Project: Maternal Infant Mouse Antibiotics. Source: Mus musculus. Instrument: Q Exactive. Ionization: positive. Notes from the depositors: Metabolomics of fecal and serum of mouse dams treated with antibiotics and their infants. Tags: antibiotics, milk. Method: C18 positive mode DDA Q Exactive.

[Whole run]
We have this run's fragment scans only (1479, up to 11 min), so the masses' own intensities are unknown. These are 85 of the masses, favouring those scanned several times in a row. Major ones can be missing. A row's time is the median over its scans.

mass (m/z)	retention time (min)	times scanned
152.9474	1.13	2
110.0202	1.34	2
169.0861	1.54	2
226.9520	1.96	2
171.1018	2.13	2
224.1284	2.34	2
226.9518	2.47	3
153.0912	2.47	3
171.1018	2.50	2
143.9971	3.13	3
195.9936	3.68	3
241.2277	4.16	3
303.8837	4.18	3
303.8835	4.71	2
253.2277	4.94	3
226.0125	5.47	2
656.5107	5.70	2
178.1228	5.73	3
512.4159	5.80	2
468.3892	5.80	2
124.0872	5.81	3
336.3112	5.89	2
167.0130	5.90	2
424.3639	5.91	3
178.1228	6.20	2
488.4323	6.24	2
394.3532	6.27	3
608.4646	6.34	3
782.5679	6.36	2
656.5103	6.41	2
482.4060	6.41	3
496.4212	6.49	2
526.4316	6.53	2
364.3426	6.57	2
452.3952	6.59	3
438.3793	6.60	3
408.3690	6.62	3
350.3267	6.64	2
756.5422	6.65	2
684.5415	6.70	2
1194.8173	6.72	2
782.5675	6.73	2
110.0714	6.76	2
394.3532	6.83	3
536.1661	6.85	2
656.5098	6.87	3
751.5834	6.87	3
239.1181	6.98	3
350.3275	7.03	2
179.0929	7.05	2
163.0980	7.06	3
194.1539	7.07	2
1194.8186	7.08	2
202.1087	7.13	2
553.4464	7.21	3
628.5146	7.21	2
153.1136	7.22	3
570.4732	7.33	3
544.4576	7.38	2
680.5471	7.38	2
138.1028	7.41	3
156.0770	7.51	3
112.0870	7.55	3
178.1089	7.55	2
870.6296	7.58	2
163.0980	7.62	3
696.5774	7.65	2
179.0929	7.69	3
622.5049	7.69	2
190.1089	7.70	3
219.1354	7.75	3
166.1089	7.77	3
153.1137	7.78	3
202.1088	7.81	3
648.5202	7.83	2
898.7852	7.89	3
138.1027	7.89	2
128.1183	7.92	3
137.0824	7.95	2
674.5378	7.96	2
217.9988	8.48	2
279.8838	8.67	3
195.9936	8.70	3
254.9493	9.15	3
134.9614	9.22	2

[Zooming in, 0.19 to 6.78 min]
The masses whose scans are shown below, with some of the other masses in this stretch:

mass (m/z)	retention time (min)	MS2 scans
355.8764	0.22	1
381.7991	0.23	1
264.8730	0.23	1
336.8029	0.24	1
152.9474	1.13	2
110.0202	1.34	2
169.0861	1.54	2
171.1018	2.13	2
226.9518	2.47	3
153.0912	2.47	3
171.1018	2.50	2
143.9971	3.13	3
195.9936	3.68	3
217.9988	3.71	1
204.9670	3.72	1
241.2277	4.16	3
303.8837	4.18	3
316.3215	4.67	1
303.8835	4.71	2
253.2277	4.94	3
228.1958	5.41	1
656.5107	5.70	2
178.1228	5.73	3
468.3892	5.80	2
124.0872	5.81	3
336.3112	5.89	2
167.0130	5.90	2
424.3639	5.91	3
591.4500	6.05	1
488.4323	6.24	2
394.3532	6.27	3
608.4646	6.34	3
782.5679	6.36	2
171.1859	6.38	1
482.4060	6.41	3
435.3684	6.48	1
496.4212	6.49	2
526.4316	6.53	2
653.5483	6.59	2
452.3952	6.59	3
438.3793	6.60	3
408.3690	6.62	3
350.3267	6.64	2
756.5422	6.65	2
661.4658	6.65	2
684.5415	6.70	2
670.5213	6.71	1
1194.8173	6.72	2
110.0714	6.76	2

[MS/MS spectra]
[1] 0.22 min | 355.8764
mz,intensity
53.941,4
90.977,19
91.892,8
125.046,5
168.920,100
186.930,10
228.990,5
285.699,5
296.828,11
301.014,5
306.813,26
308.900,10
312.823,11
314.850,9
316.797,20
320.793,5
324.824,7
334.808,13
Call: Likely inorganic or metal-containing ion. Estimated probability 0.65.

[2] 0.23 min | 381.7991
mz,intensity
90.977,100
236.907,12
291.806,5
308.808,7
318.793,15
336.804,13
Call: Likely inorganic or metal-containing ion. Estimated probability 0.65.

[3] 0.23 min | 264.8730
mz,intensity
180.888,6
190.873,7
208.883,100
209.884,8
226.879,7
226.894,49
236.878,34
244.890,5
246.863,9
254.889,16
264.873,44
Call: Likely inorganic or metal-containing ion. Estimated probability 0.80.

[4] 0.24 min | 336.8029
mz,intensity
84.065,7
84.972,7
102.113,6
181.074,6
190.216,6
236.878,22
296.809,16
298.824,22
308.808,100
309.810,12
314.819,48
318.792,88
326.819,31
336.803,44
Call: Likely inorganic or metal-containing ion. Estimated probability 0.80.

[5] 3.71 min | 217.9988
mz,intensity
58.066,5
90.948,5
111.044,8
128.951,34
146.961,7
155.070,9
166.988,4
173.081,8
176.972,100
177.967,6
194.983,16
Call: Likely inorganic or metal-containing ion. Estimated probability 0.80.

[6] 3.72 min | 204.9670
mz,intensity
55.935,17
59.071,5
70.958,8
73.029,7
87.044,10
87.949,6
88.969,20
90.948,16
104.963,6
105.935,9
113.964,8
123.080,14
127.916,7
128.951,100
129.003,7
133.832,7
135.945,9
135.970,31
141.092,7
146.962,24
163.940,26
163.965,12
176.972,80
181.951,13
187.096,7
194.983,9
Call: Likely inorganic or metal-containing ion. Estimated probability 0.80.

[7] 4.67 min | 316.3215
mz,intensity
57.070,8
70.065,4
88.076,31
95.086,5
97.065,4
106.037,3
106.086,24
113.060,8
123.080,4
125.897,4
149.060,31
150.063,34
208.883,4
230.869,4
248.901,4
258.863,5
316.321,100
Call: The ion is C19H42NO2+.

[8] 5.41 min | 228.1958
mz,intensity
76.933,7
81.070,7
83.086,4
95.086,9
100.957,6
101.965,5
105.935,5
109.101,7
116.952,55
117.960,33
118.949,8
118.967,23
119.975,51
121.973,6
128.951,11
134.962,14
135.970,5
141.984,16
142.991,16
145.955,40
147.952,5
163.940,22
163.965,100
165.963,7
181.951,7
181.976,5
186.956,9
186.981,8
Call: Ion formula probably C13H26NO2+. This spectrum alone may not be enough to confirm it. Much of the strong signal is not assigned to this ion.

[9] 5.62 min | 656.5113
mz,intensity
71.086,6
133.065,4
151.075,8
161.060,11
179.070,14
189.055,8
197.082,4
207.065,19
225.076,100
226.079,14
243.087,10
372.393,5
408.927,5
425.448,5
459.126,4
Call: C37H70NO8+; most likely C37H66O8 as [M+NH4]+. No structure assigned. Estimated probability 0.81. Likely class: Carboxylic acids and derivatives.

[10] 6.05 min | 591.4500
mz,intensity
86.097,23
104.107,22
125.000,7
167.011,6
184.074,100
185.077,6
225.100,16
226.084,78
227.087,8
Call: C31H64N2O6P+; most likely C31H63N2O6P as [M+H]+. No structure assigned. Estimated probability 0.73.

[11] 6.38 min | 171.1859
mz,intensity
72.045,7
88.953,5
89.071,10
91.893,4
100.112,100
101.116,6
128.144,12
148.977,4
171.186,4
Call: C10H23N2+; most likely C10H22N2 as [M+H]+. No structure assigned. Estimated probability 0.88.

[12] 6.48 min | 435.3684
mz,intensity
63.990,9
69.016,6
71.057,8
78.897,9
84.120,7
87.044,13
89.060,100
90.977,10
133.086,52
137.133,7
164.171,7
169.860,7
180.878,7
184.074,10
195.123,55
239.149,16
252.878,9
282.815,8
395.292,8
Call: C24H51O6+; most likely C24H50O6 as [M+H]+. No structure assigned. Estimated probability 0.79.
Candidates for C24H50O6 [M+H]+, with the chance of each: CCCCCCCCCCCCCCOCCOCCOCCOCCOCCO: 0.44; other: 0.56

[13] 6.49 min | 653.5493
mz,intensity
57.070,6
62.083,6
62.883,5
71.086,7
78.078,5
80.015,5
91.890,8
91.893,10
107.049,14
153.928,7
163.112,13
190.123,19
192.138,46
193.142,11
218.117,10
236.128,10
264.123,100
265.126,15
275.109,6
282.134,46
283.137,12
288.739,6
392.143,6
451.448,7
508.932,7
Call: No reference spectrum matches. Formula: undetermined. Fragments with one fitting formula: 163.112 C11H15O+, 107.049 C7H7O+, 71.086 C5H11+, 57.070 C4H9+.

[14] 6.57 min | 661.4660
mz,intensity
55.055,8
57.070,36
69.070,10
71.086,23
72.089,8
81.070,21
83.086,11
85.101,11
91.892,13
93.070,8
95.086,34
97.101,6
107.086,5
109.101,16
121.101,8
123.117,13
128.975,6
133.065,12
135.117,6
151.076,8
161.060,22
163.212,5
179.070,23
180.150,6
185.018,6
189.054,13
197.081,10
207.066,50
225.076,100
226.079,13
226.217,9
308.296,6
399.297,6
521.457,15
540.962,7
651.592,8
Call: C37H66NaO8+; most likely C37H66O8 as [M+Na]+. No structure assigned. Estimated probability 0.75. Likely class: Carboxylic acids and derivatives. Another ion of the same compound would help confirm this.

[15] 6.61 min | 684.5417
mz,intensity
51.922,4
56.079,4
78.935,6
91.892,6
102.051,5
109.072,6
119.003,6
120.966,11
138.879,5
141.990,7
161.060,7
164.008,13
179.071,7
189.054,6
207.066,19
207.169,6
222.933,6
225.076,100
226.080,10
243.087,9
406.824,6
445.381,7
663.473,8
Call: Ion formula probably C39H74NO8+. Estimated probability 0.59.

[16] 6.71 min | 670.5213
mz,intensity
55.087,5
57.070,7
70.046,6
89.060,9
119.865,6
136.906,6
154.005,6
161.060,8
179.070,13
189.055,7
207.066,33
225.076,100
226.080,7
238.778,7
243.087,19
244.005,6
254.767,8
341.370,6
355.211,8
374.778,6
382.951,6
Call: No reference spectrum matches. Formula: undetermined. Fragments with one fitting formula: 89.060 C4H9O2+, 57.070 C4H9+.

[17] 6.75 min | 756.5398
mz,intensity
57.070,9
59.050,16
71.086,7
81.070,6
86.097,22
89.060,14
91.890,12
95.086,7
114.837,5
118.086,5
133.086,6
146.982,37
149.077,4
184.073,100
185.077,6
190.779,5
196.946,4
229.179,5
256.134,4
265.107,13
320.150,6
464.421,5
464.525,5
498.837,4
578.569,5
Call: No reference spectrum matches. Formula: undetermined. Fragments with one fitting formula: 95.086 C7H11+, 89.060 C4H9O2+, 86.097 C5H12N+, 59.050 C3H7O+, 57.070 C4H9+.

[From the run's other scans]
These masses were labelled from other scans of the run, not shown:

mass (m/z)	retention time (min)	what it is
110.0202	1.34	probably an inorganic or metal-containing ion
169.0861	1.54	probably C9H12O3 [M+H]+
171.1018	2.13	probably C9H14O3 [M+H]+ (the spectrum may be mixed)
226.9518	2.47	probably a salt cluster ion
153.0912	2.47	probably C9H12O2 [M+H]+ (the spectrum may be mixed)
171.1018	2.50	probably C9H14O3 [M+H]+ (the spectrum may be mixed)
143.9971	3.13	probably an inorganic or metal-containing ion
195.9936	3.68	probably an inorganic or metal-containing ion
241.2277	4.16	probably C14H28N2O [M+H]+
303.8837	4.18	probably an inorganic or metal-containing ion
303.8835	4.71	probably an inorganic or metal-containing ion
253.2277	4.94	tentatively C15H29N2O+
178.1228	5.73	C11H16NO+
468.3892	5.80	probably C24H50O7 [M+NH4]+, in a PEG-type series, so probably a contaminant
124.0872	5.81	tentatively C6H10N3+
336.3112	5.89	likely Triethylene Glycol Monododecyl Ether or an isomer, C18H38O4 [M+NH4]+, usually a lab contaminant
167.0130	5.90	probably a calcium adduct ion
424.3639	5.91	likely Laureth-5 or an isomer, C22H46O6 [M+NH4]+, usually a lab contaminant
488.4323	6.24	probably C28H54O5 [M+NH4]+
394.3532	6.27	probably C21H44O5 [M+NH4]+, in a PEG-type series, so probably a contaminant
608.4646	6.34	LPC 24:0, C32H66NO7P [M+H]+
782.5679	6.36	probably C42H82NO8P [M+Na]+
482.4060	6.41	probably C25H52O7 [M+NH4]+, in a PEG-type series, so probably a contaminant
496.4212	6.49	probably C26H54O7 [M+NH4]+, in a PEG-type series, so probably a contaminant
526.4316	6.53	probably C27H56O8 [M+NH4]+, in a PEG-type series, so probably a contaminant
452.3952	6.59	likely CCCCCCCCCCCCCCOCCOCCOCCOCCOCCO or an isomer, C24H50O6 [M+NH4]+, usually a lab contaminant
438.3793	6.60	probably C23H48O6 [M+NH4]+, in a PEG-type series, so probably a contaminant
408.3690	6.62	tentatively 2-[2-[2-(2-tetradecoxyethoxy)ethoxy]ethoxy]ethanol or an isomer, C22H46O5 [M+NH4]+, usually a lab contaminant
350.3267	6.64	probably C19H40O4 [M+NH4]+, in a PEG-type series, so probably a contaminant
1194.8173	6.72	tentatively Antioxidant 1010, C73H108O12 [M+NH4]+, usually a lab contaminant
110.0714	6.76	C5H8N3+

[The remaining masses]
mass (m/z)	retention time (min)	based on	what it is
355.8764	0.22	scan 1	probably an inorganic or metal-containing ion
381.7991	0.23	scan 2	probably an inorganic or metal-containing ion
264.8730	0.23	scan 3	probably an inorganic or metal-containing ion
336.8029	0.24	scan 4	probably an inorganic or metal-containing ion
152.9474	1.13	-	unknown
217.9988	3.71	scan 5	probably an inorganic or metal-containing ion
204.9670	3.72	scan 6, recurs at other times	probably an inorganic or metal-containing ion (perhaps background, or a peak's tail)
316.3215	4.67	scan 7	probably C19H42NO2+
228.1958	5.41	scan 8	tentatively C13H26NO2+ (the spectrum may be mixed)
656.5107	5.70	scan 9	probably C37H66O8 [M+NH4]+
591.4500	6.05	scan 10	probably C31H63N2O6P [M+H]+
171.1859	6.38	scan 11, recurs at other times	probably C10H22N2 [M+H]+ (perhaps background, or a peak's tail)
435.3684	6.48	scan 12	probably C24H50O6 [M+H]+
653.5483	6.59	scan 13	unknown
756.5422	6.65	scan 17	unknown
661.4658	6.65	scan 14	probably C37H66O8 [M+Na]+
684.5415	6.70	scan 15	tentatively C39H74NO8+
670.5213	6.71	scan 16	unknown